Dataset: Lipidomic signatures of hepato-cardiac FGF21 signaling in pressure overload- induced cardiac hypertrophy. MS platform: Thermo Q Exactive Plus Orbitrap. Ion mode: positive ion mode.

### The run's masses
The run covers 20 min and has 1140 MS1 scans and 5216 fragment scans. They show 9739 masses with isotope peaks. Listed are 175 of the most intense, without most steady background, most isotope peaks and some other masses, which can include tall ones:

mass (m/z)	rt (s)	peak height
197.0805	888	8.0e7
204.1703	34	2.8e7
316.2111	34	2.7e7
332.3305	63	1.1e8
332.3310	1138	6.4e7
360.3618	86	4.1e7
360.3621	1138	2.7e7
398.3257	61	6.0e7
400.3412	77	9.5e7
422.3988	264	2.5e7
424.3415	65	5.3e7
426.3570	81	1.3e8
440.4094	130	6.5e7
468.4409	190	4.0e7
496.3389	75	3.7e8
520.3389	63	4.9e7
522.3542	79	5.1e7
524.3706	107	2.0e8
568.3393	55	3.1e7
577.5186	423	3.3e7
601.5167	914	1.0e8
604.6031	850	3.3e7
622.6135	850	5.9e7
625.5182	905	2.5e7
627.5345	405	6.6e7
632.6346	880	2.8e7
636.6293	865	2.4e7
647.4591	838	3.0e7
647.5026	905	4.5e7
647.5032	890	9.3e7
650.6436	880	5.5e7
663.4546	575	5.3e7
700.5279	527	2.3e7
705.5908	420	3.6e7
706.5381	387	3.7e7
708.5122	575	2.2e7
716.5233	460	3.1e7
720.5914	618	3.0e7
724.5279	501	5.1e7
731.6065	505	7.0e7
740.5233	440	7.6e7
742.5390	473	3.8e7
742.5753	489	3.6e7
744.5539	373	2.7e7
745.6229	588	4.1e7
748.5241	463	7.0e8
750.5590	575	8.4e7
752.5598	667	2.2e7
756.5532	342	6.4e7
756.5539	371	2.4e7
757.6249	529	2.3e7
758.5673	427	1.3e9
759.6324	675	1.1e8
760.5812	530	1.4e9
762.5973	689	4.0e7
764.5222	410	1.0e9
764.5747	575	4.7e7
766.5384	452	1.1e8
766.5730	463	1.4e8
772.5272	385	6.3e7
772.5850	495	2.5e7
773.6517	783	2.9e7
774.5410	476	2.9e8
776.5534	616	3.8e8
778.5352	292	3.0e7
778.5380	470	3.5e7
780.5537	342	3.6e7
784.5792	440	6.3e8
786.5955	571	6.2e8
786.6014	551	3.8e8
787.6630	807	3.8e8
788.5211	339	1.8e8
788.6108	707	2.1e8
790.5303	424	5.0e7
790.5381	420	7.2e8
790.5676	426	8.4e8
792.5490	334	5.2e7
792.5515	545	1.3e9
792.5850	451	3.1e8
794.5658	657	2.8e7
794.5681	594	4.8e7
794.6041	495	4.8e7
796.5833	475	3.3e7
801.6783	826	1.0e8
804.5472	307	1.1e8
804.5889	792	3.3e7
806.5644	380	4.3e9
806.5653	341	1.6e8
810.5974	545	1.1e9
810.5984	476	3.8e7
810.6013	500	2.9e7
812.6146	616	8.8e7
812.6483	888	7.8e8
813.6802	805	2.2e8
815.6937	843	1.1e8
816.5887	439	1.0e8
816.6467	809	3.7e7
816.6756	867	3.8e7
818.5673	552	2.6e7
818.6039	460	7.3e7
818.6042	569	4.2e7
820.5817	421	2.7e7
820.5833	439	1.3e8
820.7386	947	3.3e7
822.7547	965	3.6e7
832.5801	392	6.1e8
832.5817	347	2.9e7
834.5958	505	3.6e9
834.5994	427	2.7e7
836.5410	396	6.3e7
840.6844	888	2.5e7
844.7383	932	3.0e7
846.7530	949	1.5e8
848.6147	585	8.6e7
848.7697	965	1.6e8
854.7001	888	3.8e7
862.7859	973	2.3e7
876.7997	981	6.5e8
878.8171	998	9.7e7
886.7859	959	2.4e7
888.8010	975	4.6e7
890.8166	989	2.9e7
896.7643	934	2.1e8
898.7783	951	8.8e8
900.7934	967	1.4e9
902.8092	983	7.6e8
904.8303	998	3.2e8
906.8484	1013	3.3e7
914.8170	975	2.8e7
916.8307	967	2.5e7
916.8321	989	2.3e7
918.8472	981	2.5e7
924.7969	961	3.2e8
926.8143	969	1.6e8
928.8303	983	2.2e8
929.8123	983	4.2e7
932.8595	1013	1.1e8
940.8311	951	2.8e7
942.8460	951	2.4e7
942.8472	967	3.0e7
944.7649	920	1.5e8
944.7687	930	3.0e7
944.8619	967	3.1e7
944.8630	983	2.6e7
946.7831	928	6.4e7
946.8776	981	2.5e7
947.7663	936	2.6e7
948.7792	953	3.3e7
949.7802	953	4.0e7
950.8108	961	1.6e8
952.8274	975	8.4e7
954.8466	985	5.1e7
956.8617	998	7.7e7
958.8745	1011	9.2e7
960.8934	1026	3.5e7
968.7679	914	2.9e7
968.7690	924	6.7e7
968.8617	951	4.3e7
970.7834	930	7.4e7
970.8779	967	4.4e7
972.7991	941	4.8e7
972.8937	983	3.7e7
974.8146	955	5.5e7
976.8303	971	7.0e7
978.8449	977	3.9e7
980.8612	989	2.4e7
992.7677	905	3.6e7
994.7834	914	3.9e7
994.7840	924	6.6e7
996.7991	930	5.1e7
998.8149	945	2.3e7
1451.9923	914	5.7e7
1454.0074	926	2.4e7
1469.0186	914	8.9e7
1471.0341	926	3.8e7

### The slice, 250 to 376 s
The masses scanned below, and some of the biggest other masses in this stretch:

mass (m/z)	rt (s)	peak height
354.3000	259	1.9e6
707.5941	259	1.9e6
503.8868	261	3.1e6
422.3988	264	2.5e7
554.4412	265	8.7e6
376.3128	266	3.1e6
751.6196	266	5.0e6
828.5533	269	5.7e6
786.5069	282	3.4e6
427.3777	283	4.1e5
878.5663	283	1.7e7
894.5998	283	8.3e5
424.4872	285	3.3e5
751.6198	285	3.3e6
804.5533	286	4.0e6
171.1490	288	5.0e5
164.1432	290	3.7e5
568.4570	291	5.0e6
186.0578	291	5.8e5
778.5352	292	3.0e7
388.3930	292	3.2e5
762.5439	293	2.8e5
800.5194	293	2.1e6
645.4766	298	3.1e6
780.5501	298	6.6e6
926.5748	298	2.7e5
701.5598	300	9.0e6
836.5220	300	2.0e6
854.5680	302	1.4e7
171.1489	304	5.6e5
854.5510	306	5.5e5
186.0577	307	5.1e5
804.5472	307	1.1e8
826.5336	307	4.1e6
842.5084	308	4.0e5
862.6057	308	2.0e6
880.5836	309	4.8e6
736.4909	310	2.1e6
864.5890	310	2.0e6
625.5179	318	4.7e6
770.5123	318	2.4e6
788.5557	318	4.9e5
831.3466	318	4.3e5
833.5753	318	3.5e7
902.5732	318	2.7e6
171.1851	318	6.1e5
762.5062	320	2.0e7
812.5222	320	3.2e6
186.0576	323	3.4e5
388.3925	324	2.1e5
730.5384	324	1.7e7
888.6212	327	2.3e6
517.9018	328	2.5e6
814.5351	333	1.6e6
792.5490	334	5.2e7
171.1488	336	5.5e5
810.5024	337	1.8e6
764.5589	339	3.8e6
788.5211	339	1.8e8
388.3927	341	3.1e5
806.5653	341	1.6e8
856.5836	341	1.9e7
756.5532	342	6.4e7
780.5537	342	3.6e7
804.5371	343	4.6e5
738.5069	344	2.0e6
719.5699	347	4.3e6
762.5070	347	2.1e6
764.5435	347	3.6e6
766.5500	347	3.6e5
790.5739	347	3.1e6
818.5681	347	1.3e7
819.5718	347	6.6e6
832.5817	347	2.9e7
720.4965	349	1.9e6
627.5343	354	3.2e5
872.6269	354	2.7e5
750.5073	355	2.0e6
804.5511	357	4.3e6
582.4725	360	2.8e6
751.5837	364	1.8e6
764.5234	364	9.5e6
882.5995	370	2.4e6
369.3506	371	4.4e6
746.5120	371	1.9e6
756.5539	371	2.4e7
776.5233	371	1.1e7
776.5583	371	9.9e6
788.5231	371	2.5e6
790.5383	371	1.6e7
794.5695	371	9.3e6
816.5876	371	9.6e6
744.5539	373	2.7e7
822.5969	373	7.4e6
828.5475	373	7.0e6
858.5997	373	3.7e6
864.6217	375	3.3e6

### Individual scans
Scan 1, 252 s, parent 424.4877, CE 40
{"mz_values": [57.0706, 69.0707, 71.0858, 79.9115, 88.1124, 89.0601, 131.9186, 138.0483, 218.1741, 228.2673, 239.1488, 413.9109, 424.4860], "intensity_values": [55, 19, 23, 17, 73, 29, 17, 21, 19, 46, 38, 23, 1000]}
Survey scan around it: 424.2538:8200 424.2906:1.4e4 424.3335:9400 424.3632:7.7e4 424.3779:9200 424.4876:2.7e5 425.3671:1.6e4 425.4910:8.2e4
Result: Fragments with one fitting formula: 89.0601 C4H9O2+, 88.1124 C5H14N+, 71.0858 C5H11+, 69.0707 C5H9+, 57.0706 C4H9+.

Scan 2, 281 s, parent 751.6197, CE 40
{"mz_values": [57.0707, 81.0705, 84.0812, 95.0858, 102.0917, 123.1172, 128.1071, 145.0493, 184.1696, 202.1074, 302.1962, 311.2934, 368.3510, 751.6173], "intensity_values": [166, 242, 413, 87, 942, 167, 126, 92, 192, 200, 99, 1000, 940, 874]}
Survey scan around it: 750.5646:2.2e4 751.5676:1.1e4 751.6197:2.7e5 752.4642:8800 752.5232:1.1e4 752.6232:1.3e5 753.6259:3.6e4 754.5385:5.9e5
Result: Fragments with one fitting formula: 123.1172 C9H15+, 95.0858 C7H11+, 84.0812 C5H10N+, 81.0705 C6H9+, 57.0707 C4H9+.

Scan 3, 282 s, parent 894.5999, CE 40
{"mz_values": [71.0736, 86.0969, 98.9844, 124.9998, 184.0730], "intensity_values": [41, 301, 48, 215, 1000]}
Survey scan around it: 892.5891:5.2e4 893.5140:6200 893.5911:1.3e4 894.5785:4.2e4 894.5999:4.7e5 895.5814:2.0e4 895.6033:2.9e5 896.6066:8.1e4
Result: The ion is best explained as C53H85NO8P+.
Assigned peaks: 86.0969 C5H12N+; 98.9844 H4O4P+; 124.9998 C2H6O4P+; 184.0730 C5H15NO4P+

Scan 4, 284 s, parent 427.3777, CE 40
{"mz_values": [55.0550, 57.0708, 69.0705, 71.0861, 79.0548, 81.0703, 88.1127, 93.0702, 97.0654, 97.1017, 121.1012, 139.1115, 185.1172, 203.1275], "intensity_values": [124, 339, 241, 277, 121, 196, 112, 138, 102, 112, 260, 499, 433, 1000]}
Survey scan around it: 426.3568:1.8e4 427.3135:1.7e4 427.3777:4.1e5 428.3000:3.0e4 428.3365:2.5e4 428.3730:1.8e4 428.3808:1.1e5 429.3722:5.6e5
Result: Ion C26H51O4+, likely [M+H]+ of C26H50O4; structure open. (p = 0.96). Class: Fatty Acyls.
Structure candidates for C26H50O4 [M+H]+, most likely first: bis (2ethylhexyl) sebacate, CCCCC(CC)COC(=O)CCCCCCCCC(=O)OCC(CC)CCCC, p=11%; Dioctyl sebacate, CCCCCCCCOC(=O)CCCCCCCCC(=O)OCCCCCCCC, p=8%; not listed, p=81%
Assigned peaks: 55.0550 C4H7+; 57.0708 C4H9+; 69.0705 C5H9+; 71.0861 C5H11+; 79.0548 C6H7+; 81.0703 C6H9+; 93.0702 C7H9+; 97.0654 C6H9O+; 97.1017 C7H13+; 121.1012 C9H13+; 139.1115 C9H15O+; 185.1172 C10H17O3+; 203.1275 C10H19O4+

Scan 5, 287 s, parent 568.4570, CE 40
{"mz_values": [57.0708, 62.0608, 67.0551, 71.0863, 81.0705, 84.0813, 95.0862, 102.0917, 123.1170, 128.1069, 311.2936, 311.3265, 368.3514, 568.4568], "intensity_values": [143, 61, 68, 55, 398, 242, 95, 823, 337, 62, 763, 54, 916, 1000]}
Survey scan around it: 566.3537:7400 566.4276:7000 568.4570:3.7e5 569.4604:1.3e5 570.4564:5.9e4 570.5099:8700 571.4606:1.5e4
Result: Ion C33H62NO6+, likely [M+H]+ of C33H61NO6; structure open. (p = 0.96). Class: Fatty Acyls.
Structure candidates for C33H61NO6 [M+H]+, most likely first: CCCCCCCCCCCCCCCCCC(=O)OCCN1C(C)(C)CC(OC(=O)CCC(=O)O)CC1(C)C (in silico), p=22%; not listed, p=78%
Assigned peaks: 57.0708 C4H9+; 62.0608 C2H8NO+; 67.0551 C5H7+; 71.0863 C5H11+; 81.0705 C6H9+; 84.0813 C5H10N+; 95.0862 C7H11+; 102.0917 C5H12NO+; 123.1170 C9H15+; 128.1069 C7H14NO+; 311.2936 C20H39O2+; 368.3514 C23H46NO2+; 568.4568 C33H62NO6+ precursor

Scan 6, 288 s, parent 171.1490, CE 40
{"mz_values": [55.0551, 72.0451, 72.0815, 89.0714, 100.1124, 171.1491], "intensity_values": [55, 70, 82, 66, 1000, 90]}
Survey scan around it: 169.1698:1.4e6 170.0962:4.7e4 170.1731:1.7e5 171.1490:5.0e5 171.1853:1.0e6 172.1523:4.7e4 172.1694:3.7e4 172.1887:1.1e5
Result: Ion C9H19N2O+, likely [M+H]+ of C9H18N2O; structure open. (p = 0.87) The spectrum may be mixed.
Structure candidates for C9H18N2O [M+H]+, most likely first: 2-amino-N-cyclohexylpropanamide, CC(N)C(=O)NC1CCCCC1, p=21%; not listed, p=79%
Assigned peaks: 55.0551 C4H7+ (loss of C5H12N2O); 72.0451 C3H6NO+ (loss of C6H13N); 72.0815 C4H10N+ (loss of C5H9NO); 89.0714 C3H9N2O+ (loss of C6H10); 100.1124 C6H14N+ (loss of C3H5NO); 171.1491 C9H19N2O+ precursor

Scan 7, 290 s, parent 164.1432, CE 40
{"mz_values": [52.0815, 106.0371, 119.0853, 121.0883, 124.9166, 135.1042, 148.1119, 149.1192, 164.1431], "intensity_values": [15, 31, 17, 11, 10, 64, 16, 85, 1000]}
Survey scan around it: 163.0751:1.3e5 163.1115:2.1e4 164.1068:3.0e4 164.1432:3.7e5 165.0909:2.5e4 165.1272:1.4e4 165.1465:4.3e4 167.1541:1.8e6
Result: Ion formula probably C11H18N+. This ion alone may not settle the call.

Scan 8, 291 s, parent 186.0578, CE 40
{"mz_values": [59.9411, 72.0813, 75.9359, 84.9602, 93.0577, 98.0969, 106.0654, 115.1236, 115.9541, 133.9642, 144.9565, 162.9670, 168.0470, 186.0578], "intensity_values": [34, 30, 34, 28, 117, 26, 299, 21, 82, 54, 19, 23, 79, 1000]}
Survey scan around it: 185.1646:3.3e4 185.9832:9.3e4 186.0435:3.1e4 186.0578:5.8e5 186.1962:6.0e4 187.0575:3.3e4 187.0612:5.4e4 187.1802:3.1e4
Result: Ion formula probably C8H12NO2S+. The call may need more than this one scan. (p = 0.69).
Assigned peaks: 72.0813 C4H10N+ (loss of C4H2O2S); 93.0577 C6H7N+•; 98.0969 C6H12N+ (loss of C2O2S); 106.0654 C7H8N+ (loss of CH4O2S); 186.0578 C8H12NO2S+ precursor

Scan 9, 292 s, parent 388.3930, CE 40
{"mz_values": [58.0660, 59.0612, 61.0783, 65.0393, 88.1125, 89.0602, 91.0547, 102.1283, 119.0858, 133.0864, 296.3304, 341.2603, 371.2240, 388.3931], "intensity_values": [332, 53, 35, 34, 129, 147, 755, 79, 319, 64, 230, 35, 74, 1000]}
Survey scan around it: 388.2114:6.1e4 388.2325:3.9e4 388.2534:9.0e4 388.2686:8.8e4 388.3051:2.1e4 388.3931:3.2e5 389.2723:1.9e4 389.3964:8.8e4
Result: [M]+ of C27H50N; probably N-Benzyldimethylstearyl ammonium, CCCCCCCCCCCCCCCCCC[N+](C)(C)Cc1ccccc1 or a near isomer. (p = 0.80) Class: Benzene and substituted derivatives. The spectrum may be mixed.
Assigned peaks: 58.0660 C3H8N+; 65.0393 C5H5+; 88.1125 C5H14N+; 91.0547 C7H7+; 102.1283 C6H16N+; 119.0858 C9H11+; 296.3304 C20H42N+ (loss of C7H8); 388.3931 C27H50N+ precursor

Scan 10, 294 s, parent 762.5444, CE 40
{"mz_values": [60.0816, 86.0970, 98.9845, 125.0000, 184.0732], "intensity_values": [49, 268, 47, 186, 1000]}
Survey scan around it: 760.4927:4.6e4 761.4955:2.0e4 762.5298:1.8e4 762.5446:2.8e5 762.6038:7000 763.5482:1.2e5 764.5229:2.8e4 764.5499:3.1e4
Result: Level 3: PC O-36:7 | C44H76NO7P | [M+H]+. Only the total of carbons and double bonds is known.
Assigned peaks: 60.0816 C3H10N+; 86.0970 C5H12N+; 98.9845 H4O4P+; 125.0000 C2H6O4P+; 184.0732 C5H15NO4P+

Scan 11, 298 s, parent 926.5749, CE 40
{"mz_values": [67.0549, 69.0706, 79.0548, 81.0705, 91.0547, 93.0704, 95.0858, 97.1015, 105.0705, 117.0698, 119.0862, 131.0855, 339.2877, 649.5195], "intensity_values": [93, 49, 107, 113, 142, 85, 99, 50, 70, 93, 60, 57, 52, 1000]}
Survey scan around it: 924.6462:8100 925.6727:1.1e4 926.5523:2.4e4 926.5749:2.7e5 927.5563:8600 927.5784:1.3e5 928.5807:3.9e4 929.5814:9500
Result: Lipid: PI 40:7 (C49H81O13P, [M+NH4]+).
Assigned peaks: 67.0549 C5H7+; 69.0706 C5H9+; 79.0548 C6H7+; 81.0705 C6H9+; 91.0547 C7H7+; 93.0704 C7H9+; 95.0858 C7H11+; 97.1015 C7H13+; 105.0705 C8H9+; 117.0698 C9H9+; 119.0862 C9H11+; 131.0855 C10H11+

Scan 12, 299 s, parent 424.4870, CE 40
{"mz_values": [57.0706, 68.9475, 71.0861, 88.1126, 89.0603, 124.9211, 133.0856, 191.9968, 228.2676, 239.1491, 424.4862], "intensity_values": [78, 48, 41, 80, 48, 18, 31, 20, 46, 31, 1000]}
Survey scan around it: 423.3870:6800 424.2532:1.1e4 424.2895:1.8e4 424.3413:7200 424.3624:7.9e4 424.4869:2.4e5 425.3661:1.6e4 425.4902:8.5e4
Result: The ion is C29H62N+. This scan alone may not settle the call.

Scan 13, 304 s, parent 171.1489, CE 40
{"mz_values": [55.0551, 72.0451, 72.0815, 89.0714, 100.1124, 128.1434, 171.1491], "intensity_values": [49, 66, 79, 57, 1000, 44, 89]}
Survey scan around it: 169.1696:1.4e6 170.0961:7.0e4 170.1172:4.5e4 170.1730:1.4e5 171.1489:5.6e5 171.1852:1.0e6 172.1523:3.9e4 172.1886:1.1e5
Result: Ion C9H19N2O+, likely [M+H]+ of C9H18N2O; structure open. (p = 0.87) The spectrum may be mixed.
Structure candidates for C9H18N2O [M+H]+, most likely first: 2-amino-N-cyclohexylpropanamide, CC(N)C(=O)NC1CCCCC1, p=21%; not listed, p=79%
Assigned peaks: 55.0551 C4H7+ (loss of C5H12N2O); 72.0451 C3H6NO+ (loss of C6H13N); 72.0815 C4H10N+ (loss of C5H9NO); 89.0714 C3H9N2O+ (loss of C6H10); 100.1124 C6H14N+ (loss of C3H5NO); 128.1434 C8H18N+ (loss of HNCO); 171.1491 C9H19N2O+ precursor

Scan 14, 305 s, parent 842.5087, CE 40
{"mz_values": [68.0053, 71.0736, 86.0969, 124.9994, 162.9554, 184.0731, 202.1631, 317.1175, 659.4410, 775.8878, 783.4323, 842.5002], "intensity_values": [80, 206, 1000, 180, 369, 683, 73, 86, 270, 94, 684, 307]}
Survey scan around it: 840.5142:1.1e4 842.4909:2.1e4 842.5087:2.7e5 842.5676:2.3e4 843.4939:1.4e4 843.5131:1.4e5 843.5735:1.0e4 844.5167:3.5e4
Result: Likely the lipid PC 38:7 (C46H78NO8P, [M+K]+). This ion alone may not settle the call. (p = 0.88).
Assigned peaks: 86.0969 C5H12N+; 162.9554 C2H5KO4P+

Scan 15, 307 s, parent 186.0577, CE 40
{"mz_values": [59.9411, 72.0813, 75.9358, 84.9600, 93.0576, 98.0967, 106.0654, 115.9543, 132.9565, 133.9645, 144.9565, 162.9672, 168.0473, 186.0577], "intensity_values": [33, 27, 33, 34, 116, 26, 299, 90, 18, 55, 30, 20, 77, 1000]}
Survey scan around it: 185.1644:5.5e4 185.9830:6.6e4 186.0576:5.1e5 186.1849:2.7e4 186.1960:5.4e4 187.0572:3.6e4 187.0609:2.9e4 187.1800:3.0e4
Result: Mass differences fit H2O to 168.0473. Fragments with one fitting formula: 106.0654 C7H8N+, 98.0967 C6H12N+, 72.0813 C4H10N+.

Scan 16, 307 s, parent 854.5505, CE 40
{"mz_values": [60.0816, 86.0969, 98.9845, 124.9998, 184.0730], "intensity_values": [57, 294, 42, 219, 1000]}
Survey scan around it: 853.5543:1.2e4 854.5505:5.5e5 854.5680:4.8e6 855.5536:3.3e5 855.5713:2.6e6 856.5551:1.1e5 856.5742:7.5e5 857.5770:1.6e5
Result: A weak lead: PC 38:6;O3, C46H80NO11P, [M+H]+. (p = 0.64) The spectrum may be mixed.
Assigned peaks: 60.0816 C3H10N+; 86.0969 C5H12N+; 98.9845 H4O4P+; 124.9998 C2H6O4P+; 184.0730 C5H15NO4P+

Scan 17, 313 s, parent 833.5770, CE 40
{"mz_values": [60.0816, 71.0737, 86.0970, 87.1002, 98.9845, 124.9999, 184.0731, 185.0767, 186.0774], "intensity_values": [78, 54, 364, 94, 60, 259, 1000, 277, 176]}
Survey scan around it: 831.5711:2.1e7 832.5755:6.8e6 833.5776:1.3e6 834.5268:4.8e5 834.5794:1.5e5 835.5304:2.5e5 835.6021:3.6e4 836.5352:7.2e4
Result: Ion formula probably C47H82N2O8P+.
Assigned peaks: 60.0816 C3H10N+; 86.0970 C5H12N+; 98.9845 H4O4P+; 124.9999 C2H6O4P+; 184.0731 C5H15NO4P+

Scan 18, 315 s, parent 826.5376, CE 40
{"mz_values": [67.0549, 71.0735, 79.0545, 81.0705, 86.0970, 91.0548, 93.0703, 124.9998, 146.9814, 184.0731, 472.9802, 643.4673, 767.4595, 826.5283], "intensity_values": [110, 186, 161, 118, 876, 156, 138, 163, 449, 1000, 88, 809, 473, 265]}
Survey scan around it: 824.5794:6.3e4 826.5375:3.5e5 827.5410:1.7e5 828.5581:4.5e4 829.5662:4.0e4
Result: Comes out with scan 14, and the two masses fit one molecule, C46H78NO8P, as [M+K]+ there and [M+Na]+ here. That would make the ion C46H78NNaO8P+.
Assigned peaks: 67.0549 C5H7+; 79.0545 C6H7+; 81.0705 C6H9+; 86.0970 C5H12N+; 91.0548 C7H7+; 93.0703 C7H9+; 146.9814 C2H5NaO4P+

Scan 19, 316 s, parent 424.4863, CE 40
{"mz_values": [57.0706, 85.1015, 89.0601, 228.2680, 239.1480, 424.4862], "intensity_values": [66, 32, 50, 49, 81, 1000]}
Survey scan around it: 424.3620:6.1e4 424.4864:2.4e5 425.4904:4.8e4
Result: The ion is C29H62N+. (p = 0.97). Class: Organonitrogen compounds. This scan alone may not settle the call.
Structure candidates, most likely first: N-methyl-N-tetradecyltetradecan-1-amine, CCCCCCCCCCCCCCN(C)CCCCCCCCCCCCCC as [M+H]+, p=9%; butyl-didodecyl-methylazanium, CCCCCCCCCCCC[N+](C)(CCCC)CCCCCCCCCCCC as [M]+, p=6%; CCCCCCCCCCCCCC[N+](C)(CCCC)CCCCCCCCCC as [M]+ (in silico), p=4%; dimethyl-tetradecyl-tridecylazanium, CCCCCCCCCCCCCC[N+](C)(C)CCCCCCCCCCCCC as [M]+, p=4%; not listed, p=77%
Assigned peaks: 57.0706 C4H9+; 85.1015 C6H13+; 228.2680 C15H34N+ (loss of C14H28); 424.4862 C29H62N+ precursor

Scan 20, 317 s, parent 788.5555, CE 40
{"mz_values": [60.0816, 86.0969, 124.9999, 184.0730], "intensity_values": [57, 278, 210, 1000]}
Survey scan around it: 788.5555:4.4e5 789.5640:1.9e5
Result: Ion formula probably C44H80NNaO7P+. (p = 0.89). Class: Glycerophospholipids.
Assigned peaks: 60.0816 C3H10N+; 86.0969 C5H12N+

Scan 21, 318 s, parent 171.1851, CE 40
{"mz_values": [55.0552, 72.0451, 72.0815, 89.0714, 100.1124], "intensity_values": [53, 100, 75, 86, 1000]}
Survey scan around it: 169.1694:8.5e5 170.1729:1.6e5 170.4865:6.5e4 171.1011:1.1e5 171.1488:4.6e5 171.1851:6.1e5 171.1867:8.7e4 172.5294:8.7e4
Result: Ion C10H23N2+, likely [M+H]+ of C10H22N2; structure open. (p = 0.89) The spectrum may be mixed.
Assigned peaks: 55.0552 C4H7+ (loss of C6H16N2); 72.0815 C4H10N+ (loss of C6H13N); 100.1124 C6H14N+ (loss of C4H9N)

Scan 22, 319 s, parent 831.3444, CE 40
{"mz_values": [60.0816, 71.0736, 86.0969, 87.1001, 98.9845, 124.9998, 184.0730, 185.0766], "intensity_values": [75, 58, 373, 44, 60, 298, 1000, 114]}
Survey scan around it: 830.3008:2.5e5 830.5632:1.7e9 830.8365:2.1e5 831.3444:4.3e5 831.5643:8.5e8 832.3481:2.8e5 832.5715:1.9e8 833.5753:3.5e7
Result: Fragments with one fitting formula: 86.0969 C5H12N+, 60.0816 C3H10N+. The spectrum may be mixed.

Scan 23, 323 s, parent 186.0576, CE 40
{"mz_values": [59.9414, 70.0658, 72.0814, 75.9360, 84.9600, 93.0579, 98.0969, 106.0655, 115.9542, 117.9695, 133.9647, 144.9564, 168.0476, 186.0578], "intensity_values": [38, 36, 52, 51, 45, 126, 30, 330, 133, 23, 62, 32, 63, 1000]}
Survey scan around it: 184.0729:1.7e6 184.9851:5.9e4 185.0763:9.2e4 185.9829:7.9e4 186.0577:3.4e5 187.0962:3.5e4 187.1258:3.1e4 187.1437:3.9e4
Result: Mass differences fit H2O to 168.0476. Fragments with one fitting formula: 106.0655 C7H8N+, 98.0969 C6H12N+, 72.0814 C4H10N+, 70.0658 C4H8N+.

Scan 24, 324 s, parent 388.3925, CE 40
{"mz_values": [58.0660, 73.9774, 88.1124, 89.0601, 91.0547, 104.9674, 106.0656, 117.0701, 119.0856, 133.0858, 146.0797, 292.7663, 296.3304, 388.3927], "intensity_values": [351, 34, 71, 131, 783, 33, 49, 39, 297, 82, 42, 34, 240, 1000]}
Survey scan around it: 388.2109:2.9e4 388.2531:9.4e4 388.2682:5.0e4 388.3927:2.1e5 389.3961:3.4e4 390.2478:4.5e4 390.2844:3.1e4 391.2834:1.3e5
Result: [M]+ of C27H50N; probably N-Benzyldimethylstearyl ammonium, CCCCCCCCCCCCCCCCCC[N+](C)(C)Cc1ccccc1 or a near isomer. (p = 0.79). Class: Benzene and substituted derivatives.
Assigned peaks: 58.0660 C3H8N+; 88.1124 C5H14N+; 91.0547 C7H7+; 106.0656 C7H8N+; 117.0701 C9H9+; 119.0856 C9H11+; 296.3304 C20H42N+ (loss of C7H8); 388.3927 C27H50N+ precursor

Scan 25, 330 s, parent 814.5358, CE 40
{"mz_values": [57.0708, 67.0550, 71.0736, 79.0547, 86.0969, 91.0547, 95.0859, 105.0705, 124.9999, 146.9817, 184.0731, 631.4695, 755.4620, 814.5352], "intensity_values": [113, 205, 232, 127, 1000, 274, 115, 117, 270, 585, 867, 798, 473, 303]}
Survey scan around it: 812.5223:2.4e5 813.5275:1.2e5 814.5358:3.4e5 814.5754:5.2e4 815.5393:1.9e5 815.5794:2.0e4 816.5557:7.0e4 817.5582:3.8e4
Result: The ion is C45H78NNaO8P+. (p = 0.94). Class: Glycerophospholipids.
Assigned peaks: 57.0708 C4H9+; 67.0550 C5H7+; 79.0547 C6H7+; 86.0969 C5H12N+; 91.0547 C7H7+; 95.0859 C7H11+; 105.0705 C8H9+; 146.9817 C2H5NaO4P+; 755.4620 C42H69NaO8P+ (loss of C3H9N); 814.5352 C45H78NNaO8P+ precursor

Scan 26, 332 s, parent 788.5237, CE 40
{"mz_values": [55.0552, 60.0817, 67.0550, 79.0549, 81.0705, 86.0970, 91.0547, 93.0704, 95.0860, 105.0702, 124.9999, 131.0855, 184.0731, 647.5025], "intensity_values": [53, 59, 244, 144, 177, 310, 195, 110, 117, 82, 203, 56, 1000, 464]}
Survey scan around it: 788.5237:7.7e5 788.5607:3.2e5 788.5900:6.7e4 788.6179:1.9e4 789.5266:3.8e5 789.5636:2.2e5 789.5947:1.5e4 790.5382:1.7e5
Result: The ion is C45H75NO8P+. (p = 0.97). Class: Glycerophospholipids. This scan alone may not settle the call.
Assigned peaks: 55.0552 C4H7+; 60.0817 C3H10N+; 67.0550 C5H7+; 79.0549 C6H7+; 81.0705 C6H9+; 86.0970 C5H12N+; 91.0547 C7H7+; 93.0704 C7H9+; 95.0860 C7H11+; 105.0702 C8H9+; 124.9999 C2H6O4P+; 131.0855 C10H11+; 184.0731 C5H15NO4P+

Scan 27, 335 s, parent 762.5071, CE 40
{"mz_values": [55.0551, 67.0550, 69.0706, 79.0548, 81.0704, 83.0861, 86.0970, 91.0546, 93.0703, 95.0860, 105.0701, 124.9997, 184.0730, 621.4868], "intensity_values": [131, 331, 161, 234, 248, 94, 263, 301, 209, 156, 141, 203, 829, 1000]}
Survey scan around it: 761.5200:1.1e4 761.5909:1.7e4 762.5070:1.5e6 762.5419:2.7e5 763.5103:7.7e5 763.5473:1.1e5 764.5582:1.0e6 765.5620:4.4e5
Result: The ion is C43H73NO8P+. (p = 1.00). Class: Glycerophospholipids.
Assigned peaks: 55.0551 C4H7+; 67.0550 C5H7+; 69.0706 C5H9+; 79.0548 C6H7+; 81.0704 C6H9+; 83.0861 C6H11+; 86.0970 C5H12N+; 91.0546 C7H7+; 93.0703 C7H9+; 95.0860 C7H11+; 105.0701 C8H9+; 124.9997 C2H6O4P+; 184.0730 C5H15NO4P+

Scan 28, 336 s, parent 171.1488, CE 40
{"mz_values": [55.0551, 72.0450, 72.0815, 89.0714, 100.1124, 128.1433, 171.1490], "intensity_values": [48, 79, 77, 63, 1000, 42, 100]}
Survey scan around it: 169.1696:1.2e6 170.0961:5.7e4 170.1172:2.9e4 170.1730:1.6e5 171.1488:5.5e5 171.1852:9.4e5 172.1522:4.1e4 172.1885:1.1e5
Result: Ion C9H19N2O+, likely [M+H]+ of C9H18N2O; structure open. (p = 0.87) The spectrum may be mixed.
Structure candidates for C9H18N2O [M+H]+, most likely first: 2-amino-N-cyclohexylpropanamide, CC(N)C(=O)NC1CCCCC1, p=21%; not listed, p=79%
Assigned peaks: 55.0551 C4H7+ (loss of C5H12N2O); 72.0450 C3H6NO+ (loss of C6H13N); 72.0815 C4H10N+ (loss of C5H9NO); 89.0714 C3H9N2O+ (loss of C6H10); 100.1124 C6H14N+ (loss of C3H5NO); 128.1433 C8H18N+ (loss of HNCO); 171.1490 C9H19N2O+ precursor

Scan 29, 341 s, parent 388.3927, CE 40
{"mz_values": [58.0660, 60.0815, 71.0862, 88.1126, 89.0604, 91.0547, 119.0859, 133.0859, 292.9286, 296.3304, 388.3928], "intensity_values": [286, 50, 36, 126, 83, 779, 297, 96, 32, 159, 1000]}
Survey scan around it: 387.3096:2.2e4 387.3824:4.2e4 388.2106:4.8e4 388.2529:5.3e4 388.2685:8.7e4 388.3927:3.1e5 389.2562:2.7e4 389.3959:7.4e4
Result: [M]+ of C27H50N; probably N-Benzyldimethylstearyl ammonium, CCCCCCCCCCCCCCCCCC[N+](C)(C)Cc1ccccc1 or a near isomer. (p = 0.80). Class: Benzene and substituted derivatives.
Assigned peaks: 58.0660 C3H8N+; 60.0815 C3H10N+; 71.0862 C5H11+; 88.1126 C5H14N+; 91.0547 C7H7+; 119.0859 C9H11+; 296.3304 C20H42N+ (loss of C7H8); 388.3928 C27H50N+ precursor

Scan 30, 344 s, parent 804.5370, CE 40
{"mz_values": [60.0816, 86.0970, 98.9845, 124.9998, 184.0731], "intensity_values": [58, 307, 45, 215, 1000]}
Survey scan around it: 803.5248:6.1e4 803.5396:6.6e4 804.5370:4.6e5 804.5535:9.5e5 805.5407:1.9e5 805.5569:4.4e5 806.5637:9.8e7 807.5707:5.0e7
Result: Fragments with one fitting formula: 86.0970 C5H12N+, 60.0816 C3H10N+. The spectrum may be mixed.

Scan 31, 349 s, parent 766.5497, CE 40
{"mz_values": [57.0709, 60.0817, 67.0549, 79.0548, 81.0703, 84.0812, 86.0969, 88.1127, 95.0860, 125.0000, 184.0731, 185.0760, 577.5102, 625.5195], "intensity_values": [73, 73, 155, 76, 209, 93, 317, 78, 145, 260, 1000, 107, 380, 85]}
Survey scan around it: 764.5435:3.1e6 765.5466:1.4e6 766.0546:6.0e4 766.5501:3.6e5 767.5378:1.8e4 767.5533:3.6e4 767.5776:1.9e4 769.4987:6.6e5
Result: Ion formula probably C40H79NO10P+. The selected precursor is its M+2 isotope peak. (p = 0.72)

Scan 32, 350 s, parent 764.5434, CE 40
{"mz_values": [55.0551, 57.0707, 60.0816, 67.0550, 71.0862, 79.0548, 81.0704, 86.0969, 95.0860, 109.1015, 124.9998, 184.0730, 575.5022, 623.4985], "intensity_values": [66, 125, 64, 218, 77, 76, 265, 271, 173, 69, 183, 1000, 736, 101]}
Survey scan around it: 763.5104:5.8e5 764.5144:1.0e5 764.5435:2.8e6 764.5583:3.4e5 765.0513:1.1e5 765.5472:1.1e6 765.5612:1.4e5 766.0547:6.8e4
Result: Ion formula probably C40H79NO10P+. (p = 0.80). Class: Glycerophospholipids.
Assigned peaks: 55.0551 C4H7+; 57.0707 C4H9+; 67.0550 C5H7+; 71.0862 C5H11+; 79.0548 C6H7+; 81.0704 C6H9+; 95.0860 C7H11+; 109.1015 C8H13+; 124.9998 C2H6O4P+; 184.0730 C5H15NO4P+; 575.5022 C37H67O4+

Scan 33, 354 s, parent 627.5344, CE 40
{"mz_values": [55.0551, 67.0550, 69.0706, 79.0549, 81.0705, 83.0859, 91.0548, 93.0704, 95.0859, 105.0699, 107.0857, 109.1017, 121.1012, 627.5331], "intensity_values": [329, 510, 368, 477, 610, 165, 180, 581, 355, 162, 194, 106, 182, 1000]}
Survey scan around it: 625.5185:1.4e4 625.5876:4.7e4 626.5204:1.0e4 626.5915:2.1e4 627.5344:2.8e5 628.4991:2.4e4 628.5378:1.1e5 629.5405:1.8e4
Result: Ion C41H71O4+, likely [M+H-H2O]+ of C41H72O5; structure open. (p = 0.84). Class: Glycerolipids.
Assigned peaks: 55.0551 C4H7+; 67.0550 C5H7+; 69.0706 C5H9+; 79.0549 C6H7+; 81.0705 C6H9+; 83.0859 C6H11+; 91.0548 C7H7+; 93.0704 C7H9+; 95.0859 C7H11+; 105.0699 C8H9+; 107.0857 C8H11+; 109.1017 C8H13+; 121.1012 C9H13+; 627.5331 C41H71O4+ precursor

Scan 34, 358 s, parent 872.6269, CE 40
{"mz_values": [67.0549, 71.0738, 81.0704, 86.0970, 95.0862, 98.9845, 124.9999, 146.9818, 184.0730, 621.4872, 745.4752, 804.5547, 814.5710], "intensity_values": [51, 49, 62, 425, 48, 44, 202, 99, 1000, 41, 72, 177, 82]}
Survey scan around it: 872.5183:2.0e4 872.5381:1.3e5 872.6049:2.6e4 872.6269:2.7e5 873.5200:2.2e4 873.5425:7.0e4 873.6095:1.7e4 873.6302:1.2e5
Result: Fragments with one fitting formula: 86.0970 C5H12N+, 81.0704 C6H9+, 67.0549 C5H7+.

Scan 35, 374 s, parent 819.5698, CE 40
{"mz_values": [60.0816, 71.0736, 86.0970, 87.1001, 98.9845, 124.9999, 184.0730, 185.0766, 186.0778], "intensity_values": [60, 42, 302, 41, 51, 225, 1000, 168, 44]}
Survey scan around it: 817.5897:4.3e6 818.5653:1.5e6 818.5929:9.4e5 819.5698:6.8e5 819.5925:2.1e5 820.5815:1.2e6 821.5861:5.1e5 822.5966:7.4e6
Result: Fragments with one fitting formula: 86.0970 C5H12N+, 60.0816 C3H10N+.

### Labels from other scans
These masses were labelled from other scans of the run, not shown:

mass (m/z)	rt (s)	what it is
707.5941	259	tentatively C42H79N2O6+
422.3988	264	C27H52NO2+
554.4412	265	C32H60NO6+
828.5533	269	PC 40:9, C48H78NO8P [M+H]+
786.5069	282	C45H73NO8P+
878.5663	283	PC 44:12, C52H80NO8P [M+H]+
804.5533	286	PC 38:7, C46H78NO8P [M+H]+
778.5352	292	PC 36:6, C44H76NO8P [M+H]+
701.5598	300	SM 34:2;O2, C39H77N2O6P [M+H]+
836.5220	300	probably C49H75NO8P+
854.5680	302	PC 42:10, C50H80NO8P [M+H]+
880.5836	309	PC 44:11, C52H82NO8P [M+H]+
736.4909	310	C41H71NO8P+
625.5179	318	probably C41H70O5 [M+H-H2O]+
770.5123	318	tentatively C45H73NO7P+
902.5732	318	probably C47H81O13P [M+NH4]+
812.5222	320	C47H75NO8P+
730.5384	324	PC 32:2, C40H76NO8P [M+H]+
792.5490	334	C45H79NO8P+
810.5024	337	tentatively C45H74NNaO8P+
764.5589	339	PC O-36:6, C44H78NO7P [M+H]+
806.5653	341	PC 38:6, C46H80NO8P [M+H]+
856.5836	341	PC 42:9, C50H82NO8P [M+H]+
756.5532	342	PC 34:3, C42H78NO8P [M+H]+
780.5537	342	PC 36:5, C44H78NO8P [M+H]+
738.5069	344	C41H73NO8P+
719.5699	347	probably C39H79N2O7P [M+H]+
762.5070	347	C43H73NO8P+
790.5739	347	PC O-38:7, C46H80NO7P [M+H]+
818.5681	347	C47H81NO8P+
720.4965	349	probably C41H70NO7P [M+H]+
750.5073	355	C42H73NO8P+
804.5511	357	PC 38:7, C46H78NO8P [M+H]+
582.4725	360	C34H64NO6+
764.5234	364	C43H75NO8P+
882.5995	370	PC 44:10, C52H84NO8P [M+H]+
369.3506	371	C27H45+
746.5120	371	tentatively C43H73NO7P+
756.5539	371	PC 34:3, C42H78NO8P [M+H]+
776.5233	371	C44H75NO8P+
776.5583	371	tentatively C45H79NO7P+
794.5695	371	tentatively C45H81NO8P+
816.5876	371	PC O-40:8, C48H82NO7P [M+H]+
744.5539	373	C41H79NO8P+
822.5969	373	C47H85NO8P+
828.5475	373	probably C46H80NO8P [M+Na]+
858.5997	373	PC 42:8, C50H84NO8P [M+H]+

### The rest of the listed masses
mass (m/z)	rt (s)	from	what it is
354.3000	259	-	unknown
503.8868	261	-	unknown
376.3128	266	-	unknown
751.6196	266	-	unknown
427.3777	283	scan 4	probably C26H50O4 [M+H]+
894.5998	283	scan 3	C53H85NO8P+
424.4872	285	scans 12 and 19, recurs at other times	probably C29H62N+ (perhaps background, or a peak's tail)
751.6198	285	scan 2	unknown
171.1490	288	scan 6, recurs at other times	probably C9H18N2O [M+H]+ (the spectrum may be mixed) (perhaps background, or a peak's tail)
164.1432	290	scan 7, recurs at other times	tentatively C11H18N+ (perhaps background, or a peak's tail)
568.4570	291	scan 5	probably C33H61NO6 [M+H]+
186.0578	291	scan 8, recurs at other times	tentatively C8H12NO2S+ (perhaps background, or a peak's tail)
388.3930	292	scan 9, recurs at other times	likely N-Benzyldimethylstearyl ammonium or an isomer, C27H50N [M]+ (the spectrum may be mixed), usually a lab contaminant (perhaps background, or a peak's tail)
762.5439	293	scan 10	PC O-36:7, C44H76NO7P [M+H]+
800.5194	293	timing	probably [M+Na]+ of the molecule that gives 778.5352 (PC 36:6)
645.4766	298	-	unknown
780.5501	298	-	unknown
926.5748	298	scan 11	PI 40:7, C49H81O13P [M+NH4]+
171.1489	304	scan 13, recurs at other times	probably C9H18N2O [M+H]+ (the spectrum may be mixed) (perhaps background, or a peak's tail)
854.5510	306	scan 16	tentatively PC 38:6;O3, C46H80NO11P [M+H]+ (the spectrum may be mixed)
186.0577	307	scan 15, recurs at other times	unknown (perhaps background, or a peak's tail)
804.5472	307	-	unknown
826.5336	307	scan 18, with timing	probably [M+Na]+ of the molecule that gives 842.5084 (likely PC 38:7)
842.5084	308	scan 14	likely PC 38:7, C46H78NO8P [M+K]+
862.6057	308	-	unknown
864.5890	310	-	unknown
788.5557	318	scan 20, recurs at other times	tentatively C44H80NNaO7P+ (perhaps background, or a peak's tail)
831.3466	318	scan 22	unknown
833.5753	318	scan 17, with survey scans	probably an isotope peak of 830.5632, and not the ion that its scan alone suggests
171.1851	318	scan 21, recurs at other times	probably C10H22N2 [M+H]+ (the spectrum may be mixed) (perhaps background, or a peak's tail)
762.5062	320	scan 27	C43H73NO8P+
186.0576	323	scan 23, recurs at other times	unknown (perhaps background, or a peak's tail)
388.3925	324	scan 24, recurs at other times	likely N-Benzyldimethylstearyl ammonium or an isomer, C27H50N [M]+, usually a lab contaminant (perhaps background, or a peak's tail)
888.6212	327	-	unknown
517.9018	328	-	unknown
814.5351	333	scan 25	C45H78NNaO8P+
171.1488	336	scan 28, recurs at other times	probably C9H18N2O [M+H]+ (the spectrum may be mixed) (perhaps background, or a peak's tail)
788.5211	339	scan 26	probably C45H75NO8P+
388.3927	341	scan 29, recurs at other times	likely N-Benzyldimethylstearyl ammonium or an isomer, C27H50N [M]+, usually a lab contaminant (perhaps background, or a peak's tail)
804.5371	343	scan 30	unknown
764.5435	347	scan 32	tentatively C40H79NO10P+
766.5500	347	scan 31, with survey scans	probably an isotope peak of 764.5435
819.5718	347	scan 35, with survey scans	probably an isotope peak of 818.5681
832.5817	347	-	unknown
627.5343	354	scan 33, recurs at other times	probably C41H72O5 [M+H-H2O]+ (perhaps background, or a peak's tail)
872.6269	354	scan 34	unknown
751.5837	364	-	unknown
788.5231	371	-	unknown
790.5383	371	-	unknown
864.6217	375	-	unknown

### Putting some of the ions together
- At 292 s, 2 masses probably come from one molecule, PC 36:6 (C44H76NO8P): 778.5352 [M+H]+ and 800.5194 [M+Na]+.
- At 308 s, 2 masses probably come from one molecule, likely PC 38:7 (C46H78NO8P): 842.5084 [M+K]+ and 826.5336 [M+Na]+.